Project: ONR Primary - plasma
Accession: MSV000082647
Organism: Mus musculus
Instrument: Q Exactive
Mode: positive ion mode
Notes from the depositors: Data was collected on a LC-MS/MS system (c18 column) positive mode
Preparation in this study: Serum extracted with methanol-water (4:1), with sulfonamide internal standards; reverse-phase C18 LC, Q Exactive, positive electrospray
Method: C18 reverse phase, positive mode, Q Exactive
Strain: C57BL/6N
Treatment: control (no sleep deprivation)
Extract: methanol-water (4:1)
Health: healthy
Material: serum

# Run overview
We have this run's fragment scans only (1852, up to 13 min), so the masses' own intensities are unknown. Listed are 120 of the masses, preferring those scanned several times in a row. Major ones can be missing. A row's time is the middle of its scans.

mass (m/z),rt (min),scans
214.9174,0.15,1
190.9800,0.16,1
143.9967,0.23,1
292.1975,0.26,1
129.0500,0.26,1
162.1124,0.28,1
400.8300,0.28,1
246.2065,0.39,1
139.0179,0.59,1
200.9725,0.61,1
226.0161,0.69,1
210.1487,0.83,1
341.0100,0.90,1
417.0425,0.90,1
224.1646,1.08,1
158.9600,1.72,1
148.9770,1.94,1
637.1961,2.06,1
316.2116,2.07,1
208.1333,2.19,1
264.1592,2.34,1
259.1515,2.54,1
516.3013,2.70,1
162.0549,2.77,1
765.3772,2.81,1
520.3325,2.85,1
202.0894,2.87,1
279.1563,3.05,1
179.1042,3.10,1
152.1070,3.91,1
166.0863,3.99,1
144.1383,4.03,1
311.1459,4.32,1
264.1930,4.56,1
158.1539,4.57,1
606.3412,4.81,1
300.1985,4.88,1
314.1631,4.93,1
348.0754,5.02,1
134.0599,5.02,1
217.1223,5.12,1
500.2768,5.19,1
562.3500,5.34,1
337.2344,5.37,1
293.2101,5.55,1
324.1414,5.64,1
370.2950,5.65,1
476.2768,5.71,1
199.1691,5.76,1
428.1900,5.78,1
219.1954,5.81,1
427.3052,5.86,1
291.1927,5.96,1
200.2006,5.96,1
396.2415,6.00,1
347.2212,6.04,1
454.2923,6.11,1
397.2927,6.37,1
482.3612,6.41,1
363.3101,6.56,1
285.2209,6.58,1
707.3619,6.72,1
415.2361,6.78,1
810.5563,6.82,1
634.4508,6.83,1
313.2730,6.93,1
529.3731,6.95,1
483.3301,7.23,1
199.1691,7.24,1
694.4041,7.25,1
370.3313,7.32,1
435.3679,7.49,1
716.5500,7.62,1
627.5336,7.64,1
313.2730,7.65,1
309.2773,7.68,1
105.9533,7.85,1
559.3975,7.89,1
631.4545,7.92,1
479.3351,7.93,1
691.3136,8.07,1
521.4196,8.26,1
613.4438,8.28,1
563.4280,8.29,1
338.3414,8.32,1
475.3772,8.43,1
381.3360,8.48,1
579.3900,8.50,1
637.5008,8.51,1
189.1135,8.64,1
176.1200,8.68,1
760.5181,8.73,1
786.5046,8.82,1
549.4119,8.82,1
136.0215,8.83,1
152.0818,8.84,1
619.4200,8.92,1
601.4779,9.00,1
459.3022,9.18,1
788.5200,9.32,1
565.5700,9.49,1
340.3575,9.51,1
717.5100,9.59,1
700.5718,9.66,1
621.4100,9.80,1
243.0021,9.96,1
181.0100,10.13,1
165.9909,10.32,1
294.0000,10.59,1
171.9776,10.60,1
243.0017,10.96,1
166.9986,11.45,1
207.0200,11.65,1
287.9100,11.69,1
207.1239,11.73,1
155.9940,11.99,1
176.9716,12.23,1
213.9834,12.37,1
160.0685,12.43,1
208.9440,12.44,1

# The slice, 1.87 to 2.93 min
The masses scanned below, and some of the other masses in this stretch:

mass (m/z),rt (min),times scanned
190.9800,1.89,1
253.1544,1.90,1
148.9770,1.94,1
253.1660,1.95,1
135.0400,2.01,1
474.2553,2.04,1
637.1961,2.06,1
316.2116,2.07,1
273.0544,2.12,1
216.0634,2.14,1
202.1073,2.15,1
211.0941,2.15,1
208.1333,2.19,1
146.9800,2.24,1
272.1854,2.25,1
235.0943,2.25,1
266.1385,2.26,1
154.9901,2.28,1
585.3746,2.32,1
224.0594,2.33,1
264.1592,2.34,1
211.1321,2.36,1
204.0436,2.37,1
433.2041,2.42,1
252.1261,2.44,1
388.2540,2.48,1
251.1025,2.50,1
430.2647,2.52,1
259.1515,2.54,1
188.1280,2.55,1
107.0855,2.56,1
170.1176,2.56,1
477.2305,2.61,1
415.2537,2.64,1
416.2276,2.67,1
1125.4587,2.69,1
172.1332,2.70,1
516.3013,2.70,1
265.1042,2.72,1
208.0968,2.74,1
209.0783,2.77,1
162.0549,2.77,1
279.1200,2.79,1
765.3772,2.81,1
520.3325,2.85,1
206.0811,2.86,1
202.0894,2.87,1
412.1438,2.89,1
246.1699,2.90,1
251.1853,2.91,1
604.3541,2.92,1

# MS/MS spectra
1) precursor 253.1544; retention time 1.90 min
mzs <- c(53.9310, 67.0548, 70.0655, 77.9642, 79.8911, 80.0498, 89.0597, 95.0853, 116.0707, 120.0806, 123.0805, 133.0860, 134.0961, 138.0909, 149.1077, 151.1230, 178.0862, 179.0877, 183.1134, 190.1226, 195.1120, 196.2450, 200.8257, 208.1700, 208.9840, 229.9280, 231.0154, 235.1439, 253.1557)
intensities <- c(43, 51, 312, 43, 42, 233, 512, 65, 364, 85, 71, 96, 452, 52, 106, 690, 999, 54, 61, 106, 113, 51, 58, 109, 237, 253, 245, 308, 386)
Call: Ion formula probably C13H21N2O3+. (p = 0.75).
Peak formulas, by exact mass:
253.1557: C13H21N2O3+ precursor
235.1439: C13H19N2O2+ loss of H2O
195.1120: C10H15N2O2+ loss of C3H6O
190.1226: C12H16NO+ loss of CH5NO2
183.1134: C9H15N2O2+ loss of C4H6O
178.0862: C10H12NO2+ loss of C3H9NO
151.1230: C9H15N2+
149.1077: C9H13N2+
138.0909: C8H12NO+
134.0961: C9H12N+
123.0805: C8H11O+
120.0806: C8H10N+
116.0707: C5H10NO2+
95.0853: C7H11+
80.0498: C5H6N+
70.0655: C4H8N+
67.0548: C5H7+

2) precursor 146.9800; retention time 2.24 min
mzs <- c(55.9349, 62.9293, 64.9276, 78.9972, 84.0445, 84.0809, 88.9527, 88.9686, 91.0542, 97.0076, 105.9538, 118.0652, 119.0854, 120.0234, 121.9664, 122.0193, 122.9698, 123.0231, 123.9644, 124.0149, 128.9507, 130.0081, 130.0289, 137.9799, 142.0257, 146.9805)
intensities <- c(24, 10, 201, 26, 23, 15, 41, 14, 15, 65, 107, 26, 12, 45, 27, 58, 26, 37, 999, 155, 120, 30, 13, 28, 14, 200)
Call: Likely inorganic or metal-containing ion. A better scan would help confirm this. (p = 0.78)

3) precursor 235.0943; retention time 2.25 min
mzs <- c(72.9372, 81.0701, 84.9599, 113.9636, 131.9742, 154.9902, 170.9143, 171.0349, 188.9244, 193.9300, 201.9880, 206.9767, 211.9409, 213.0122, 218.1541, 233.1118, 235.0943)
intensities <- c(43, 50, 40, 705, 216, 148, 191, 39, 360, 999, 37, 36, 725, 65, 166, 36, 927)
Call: Likely inorganic or metal-containing ion. (p = 0.80)

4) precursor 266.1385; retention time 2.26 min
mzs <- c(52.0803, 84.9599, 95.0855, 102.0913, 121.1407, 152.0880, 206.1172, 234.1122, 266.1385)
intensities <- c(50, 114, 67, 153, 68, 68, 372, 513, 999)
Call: Ion formula C14H20NO4+; adduct and structure open. (p = 0.96).
Peak formulas, by exact mass:
266.1385: C14H20NO4+ precursor
234.1122: C13H16NO3+ loss of CH4O
206.1172: C12H16NO2+ loss of C2H4O2
102.0913: C5H12NO+
95.0855: C7H11+

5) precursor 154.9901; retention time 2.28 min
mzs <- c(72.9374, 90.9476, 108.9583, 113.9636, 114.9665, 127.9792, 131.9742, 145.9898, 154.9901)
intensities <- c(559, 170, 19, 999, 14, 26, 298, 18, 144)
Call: Likely inorganic or metal-containing ion. (p = 0.80)

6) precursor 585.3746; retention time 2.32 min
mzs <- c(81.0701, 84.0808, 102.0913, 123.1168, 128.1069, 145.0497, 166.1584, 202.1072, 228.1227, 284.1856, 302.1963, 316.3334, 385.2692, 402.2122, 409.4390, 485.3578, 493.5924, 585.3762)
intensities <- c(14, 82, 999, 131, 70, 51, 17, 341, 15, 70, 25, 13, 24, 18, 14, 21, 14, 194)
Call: Ion formula probably C30H53N2O9+. (p = 0.69).
Peak formulas, by exact mass:
585.3762: C30H53N2O9+ precursor
284.1856: C15H26NO4+
202.1072: C9H16NO4+
145.0497: C6H9O4+
128.1069: C7H14NO+
123.1168: C9H15+
102.0913: C5H12NO+
84.0808: C5H10N+
Structure candidates for C30H52N2O9 [M+H]+, most likely first:
CC1(C)CC(OC(=O)CCC(=O)OC2CC(C)(C)N(CCOC(=O)CCC(=O)O)C(C)(C)C2)CC(C)(C)N1CCO (in silico), p=0.10
none of these, p=0.90

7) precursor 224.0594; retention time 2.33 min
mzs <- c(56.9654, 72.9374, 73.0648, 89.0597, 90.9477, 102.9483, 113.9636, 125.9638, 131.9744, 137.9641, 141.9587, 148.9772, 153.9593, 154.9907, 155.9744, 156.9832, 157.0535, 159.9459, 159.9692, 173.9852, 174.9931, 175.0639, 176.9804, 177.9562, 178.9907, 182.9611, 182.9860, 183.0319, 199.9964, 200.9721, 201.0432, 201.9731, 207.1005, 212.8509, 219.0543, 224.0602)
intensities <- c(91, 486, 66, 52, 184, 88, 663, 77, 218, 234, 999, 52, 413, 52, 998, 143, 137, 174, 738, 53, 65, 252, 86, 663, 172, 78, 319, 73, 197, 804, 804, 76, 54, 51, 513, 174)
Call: By mass alone: 89.0597 C4H9O2+, 73.0648 C4H9O+.

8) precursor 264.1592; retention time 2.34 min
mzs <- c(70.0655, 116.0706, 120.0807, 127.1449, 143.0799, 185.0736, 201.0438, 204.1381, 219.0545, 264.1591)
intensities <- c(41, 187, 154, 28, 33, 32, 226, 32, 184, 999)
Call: Ion formula probably C15H22NO3+. This spectrum alone may not be enough to confirm it.

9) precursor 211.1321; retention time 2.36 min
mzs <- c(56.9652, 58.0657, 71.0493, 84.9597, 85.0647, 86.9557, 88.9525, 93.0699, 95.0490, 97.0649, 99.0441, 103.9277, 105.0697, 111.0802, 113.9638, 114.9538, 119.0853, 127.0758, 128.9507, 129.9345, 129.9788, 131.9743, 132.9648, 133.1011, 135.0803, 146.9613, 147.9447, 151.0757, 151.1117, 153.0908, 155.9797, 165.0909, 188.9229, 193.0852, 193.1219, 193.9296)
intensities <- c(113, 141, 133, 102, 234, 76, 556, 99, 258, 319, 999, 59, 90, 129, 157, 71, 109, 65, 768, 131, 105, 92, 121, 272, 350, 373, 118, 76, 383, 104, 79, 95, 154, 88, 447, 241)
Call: Ion formula probably C12H19O3+. (p = 0.56).
Peak formulas, by exact mass:
193.1219: C12H17O2+ loss of H2O
165.0909: C10H13O2+ loss of C2H6O
153.0908: C9H13O2+ loss of C3H6O
151.1117: C10H15O+ loss of C2H4O2
151.0757: C9H11O2+ loss of C3H8O
135.0803: C9H11O+ loss of C3H8O2
133.1011: C10H13+ loss of C2H6O3
127.0758: C7H11O2+ loss of C5H8O
119.0853: C9H11+ loss of C3H8O3
111.0802: C7H11O+
105.0697: C8H9+
99.0441: C5H7O2+
97.0649: C6H9O+
95.0490: C6H7O+
93.0699: C7H9+
85.0647: C5H9O+
71.0493: C4H7O+

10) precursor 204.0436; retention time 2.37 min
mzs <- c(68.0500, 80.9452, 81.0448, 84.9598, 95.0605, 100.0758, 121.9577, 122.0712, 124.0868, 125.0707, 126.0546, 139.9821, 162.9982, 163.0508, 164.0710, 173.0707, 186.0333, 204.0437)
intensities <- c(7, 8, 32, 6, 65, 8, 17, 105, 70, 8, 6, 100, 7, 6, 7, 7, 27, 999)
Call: Likely formula C6H9N3O3S ([M+H]+, ion C6H10N3O3S+). (p = 0.86).
Peak formulas, by exact mass:
204.0437: C6H10N3O3S+ precursor
186.0333: C6H8N3O2S+ loss of H2O
126.0546: C6H8NO2+ loss of H2N2OS
125.0707: C6H9N2O+ loss of HNO2S
124.0868: C6H10N3+ loss of SO3
122.0712: C6H8N3+ loss of H2O3S
100.0758: C5H10NO+
95.0605: C5H7N2+
81.0448: C4H5N2+
68.0500: C4H6N+
Structure candidates for C6H9N3O3S [M+H]+, most likely first:
(4-amino-2-methylpyrimidin-5-yl)methanesulfonic acid, Cc1ncc(CS(=O)(=O)O)c(N)n1, p=0.06
(4,6-dimethylpyrimidin-2-yl)sulfamic acid, Cc1cc(C)nc(NS(=O)(=O)O)n1, p=0.06
none of these, p=0.88

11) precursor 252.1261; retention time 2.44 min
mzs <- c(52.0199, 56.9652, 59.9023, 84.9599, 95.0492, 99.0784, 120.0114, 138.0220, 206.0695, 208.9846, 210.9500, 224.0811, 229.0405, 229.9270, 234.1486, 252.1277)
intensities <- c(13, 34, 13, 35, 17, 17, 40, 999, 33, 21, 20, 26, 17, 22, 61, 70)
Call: Tentative formulas, best first: C10H22NO4S+, score 0.41.

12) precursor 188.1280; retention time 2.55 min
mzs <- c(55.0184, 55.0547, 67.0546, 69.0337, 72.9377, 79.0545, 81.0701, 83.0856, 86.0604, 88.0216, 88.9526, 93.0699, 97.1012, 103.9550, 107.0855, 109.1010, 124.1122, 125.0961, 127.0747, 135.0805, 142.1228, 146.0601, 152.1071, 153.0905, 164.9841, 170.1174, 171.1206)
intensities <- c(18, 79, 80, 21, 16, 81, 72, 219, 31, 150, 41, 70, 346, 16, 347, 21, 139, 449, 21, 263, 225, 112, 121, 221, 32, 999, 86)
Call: [M+H]+ of C9H17NO3; best candidate, uncertain: 9-amino-9-oxononanoic acid, NC(=O)CCCCCCCC(=O)O. (p = 0.52). Class: Fatty Acyls.
Peak formulas, by exact mass:
170.1174: C9H16NO2+ loss of H2O
153.0905: C9H13O2+ loss of H2O + NH3
152.1071: C9H14NO+ loss of 2 H2O
142.1228: C8H16NO+ loss of CH2O2
135.0805: C9H11O+ loss of 2 H2O + NH3
125.0961: C8H13O+ loss of CH5NO2
124.1122: C8H14N+ loss of CH2O2 + H2O
107.0855: C8H11+
97.1012: C7H13+ loss of C2H5NO3
93.0699: C7H9+
83.0856: C6H11+
81.0701: C6H9+
79.0545: C6H7+
67.0546: C5H7+
55.0547: C4H7+
Structure candidates for C9H17NO3 [M+H]+, most likely first:
9-amino-9-oxononanoic acid, NC(=O)CCCCCCCC(=O)O, p=0.52
8-amino-7-oxononanoic acid, CC(N)C(=O)CCCCCC(=O)O, p=0.07
8-amino-2-methyl-8-oxooctanoic acid, CC(CCCCCC(N)=O)C(=O)O, p=0.05
none of these, p=0.36

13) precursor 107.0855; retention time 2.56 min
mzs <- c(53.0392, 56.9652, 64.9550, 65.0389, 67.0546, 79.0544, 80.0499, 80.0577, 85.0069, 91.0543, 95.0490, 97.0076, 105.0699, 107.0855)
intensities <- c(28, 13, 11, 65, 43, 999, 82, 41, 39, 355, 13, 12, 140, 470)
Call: Ion formula C8H11+; adduct and structure open. May be an in-source fragment. (p = 1.00).
Peak formulas, by exact mass:
107.0855: C8H11+ precursor
91.0543: C7H7+ loss of CH4
79.0544: C6H7+ loss of C2H4
67.0546: C5H7+ loss of C3H4
65.0389: C5H5+ loss of C3H6

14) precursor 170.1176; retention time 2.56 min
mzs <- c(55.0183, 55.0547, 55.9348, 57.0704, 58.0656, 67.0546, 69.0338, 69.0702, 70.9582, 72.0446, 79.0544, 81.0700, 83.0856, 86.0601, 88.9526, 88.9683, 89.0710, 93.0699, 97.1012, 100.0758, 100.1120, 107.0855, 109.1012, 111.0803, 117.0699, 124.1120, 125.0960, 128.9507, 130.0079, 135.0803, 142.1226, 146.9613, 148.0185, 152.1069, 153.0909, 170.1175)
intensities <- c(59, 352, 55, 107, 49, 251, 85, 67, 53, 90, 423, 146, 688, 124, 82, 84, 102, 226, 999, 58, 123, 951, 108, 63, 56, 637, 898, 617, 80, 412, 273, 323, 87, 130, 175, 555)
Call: Elutes with scan 12, and the two masses fit one molecule, C9H17NO3, as [M+H]+ there and [M+H-H2O]+ here. That would make the ion C9H16NO2+.
Peak formulas, by exact mass:
170.1175: C9H16NO2+ precursor
153.0909: C9H13O2+ loss of NH3
152.1069: C9H14NO+ loss of H2O
135.0803: C9H11O+ loss of H2O + NH3
125.0960: C8H13O+ loss of CH3NO
124.1120: C8H14N+ loss of CH2O2
111.0803: C7H11O+ loss of C2H5NO
107.0855: C8H11+ loss of CH5NO2
100.1120: C6H14N+ loss of C3H2O2
97.1012: C7H13+ loss of C2H3NO2
93.0699: C7H9+ loss of C2H7NO2
83.0856: C6H11+ loss of C3H5NO2
81.0700: C6H9+ loss of C3H7NO2
79.0544: C6H7+ loss of C3H9NO2
72.0446: C3H6NO+ loss of C6H10O
69.0702: C5H9+
69.0338: C4H5O+
67.0546: C5H7+
58.0656: C3H8N+
55.0547: C4H7+
55.0183: C3H3O+

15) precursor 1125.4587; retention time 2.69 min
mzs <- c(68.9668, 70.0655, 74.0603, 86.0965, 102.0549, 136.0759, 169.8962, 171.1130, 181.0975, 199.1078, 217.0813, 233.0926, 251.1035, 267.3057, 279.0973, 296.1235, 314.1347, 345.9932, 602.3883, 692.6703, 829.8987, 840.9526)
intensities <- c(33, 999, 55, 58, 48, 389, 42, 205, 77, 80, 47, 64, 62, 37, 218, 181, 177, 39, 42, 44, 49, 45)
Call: By mass alone: 171.1130 C8H15N2O2+, 136.0759 C8H10NO+, 86.0965 C5H12N+, 74.0603 C3H8NO+, 70.0655 C4H8N+. Commonly read as 136.0759 (tyrosine immonium), 70.0655 (proline immonium), though other structures fit.

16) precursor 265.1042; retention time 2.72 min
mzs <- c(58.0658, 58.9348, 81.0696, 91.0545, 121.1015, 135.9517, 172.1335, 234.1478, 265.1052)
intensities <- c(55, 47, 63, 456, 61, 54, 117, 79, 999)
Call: By mass alone: 121.1015 C9H13+, 91.0545 C7H7+, 81.0696 C6H9+. Commonly read as 91.0545 (benzyl or tropylium), though other structures fit. Tentative formulas, best first: C10H21N2O2S2+, score 0.13.

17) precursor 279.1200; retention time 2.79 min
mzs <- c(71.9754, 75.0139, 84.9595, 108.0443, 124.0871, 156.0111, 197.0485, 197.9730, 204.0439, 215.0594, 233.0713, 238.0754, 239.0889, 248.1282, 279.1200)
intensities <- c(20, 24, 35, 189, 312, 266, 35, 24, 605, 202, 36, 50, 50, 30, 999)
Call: Ion formula probably C13H20NaO5+. Another ion of the same compound would help confirm this.

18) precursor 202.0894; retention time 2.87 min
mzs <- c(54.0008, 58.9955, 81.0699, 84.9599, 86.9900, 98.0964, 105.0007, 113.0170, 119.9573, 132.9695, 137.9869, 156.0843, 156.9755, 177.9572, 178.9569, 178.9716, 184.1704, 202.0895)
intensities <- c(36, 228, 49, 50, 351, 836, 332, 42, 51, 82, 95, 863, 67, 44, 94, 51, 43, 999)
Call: Likely formula C9H15NO2S ([M+H]+, ion C9H16NO2S+). (p = 0.95). Class: Carboxylic acids and derivatives.
Peak formulas, by exact mass:
202.0895: C9H16NO2S+ precursor
156.0843: C8H14NS+ loss of CH2O2
105.0007: C3H5O2S+ loss of C6H11N
98.0964: C6H12N+
86.9900: C3H3OS+
81.0699: C6H9+
58.9955: C2H3S+
Structure candidates for C9H15NO2S [M+H]+, most likely first:
2-pentyl-4,5-dihydro-1,3-thiazole-4-carboxylic acid, CCCCCC1=NC(C(=O)O)CS1, p=0.49
none of these, p=0.51

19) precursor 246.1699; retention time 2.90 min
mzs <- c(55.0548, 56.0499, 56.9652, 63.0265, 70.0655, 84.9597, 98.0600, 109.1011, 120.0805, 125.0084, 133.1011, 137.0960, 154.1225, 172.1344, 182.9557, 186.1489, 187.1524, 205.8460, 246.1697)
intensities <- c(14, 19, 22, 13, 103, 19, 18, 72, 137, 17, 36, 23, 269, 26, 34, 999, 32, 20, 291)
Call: Ion formula C12H24NO4+; adduct and structure open. (p = 1.00). Class: Carboxylic acids and derivatives.
Peak formulas, by exact mass:
246.1697: C12H24NO4+ precursor
186.1489: C10H20NO2+ loss of C2H4O2
154.1225: C9H16NO+ loss of C3H8O3
120.0805: C8H10N+
109.1011: C8H13+
70.0655: C4H8N+

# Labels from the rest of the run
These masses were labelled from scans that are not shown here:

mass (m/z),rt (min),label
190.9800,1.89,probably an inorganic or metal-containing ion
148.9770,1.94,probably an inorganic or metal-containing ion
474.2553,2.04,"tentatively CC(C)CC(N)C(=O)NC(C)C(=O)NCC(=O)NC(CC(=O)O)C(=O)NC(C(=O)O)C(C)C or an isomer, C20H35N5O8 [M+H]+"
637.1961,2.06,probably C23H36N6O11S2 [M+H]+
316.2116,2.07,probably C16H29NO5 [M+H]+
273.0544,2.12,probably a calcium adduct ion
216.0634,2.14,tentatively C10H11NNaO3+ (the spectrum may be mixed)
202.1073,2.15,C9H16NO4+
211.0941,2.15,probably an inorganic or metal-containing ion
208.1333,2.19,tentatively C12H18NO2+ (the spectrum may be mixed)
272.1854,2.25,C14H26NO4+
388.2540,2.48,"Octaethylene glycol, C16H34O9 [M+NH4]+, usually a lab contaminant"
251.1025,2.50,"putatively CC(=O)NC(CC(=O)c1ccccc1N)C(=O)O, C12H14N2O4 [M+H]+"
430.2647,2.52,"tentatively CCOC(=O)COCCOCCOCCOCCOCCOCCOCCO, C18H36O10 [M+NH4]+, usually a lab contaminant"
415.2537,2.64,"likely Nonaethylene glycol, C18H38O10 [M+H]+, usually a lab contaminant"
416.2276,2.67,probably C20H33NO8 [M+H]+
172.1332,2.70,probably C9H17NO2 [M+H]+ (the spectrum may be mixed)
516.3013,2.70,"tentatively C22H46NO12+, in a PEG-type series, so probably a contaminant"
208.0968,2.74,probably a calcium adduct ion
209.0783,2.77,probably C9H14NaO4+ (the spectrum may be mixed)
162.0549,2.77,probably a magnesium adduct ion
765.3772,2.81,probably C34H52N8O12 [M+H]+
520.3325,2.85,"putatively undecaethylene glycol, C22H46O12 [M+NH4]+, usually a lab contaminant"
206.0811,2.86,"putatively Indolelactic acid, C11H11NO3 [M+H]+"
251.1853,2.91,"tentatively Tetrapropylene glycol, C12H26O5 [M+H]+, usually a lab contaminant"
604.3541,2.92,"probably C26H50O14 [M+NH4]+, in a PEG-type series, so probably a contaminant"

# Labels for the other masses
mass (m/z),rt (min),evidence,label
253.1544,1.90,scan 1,tentatively C13H21N2O3+
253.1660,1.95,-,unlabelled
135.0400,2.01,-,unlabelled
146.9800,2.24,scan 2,probably an inorganic or metal-containing ion
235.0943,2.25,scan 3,probably an inorganic or metal-containing ion
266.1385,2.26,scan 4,C14H20NO4+
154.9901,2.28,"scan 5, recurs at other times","probably an inorganic or metal-containing ion (perhaps background, or a peak's tail)"
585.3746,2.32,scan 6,tentatively C30H53N2O9+
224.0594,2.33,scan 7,unlabelled
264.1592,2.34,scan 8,tentatively C15H22NO3+
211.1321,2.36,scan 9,tentatively C12H19O3+
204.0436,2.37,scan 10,probably C6H9N3O3S [M+H]+
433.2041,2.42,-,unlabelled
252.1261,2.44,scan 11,unlabelled
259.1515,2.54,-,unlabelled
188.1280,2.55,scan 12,"tentatively 9-amino-9-oxononanoic acid, C9H17NO3 [M+H]+"
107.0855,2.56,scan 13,C8H11+
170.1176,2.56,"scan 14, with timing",probably [M+H-H2O]+ of the molecule that gives 188.1280 (tentatively 9-amino-9-oxononanoic acid)
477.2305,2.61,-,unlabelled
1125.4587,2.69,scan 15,unlabelled
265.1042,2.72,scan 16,unlabelled
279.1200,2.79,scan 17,tentatively C13H20NaO5+
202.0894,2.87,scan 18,probably C9H15NO2S [M+H]+
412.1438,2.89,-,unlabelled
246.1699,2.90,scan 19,C12H24NO4+

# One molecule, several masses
- At 2.55 min, 2 masses probably come from one molecule, tentatively 9-amino-9-oxononanoic acid (C9H17NO3): 188.1280 [M+H]+ and 170.1176 [M+H-H2O]+.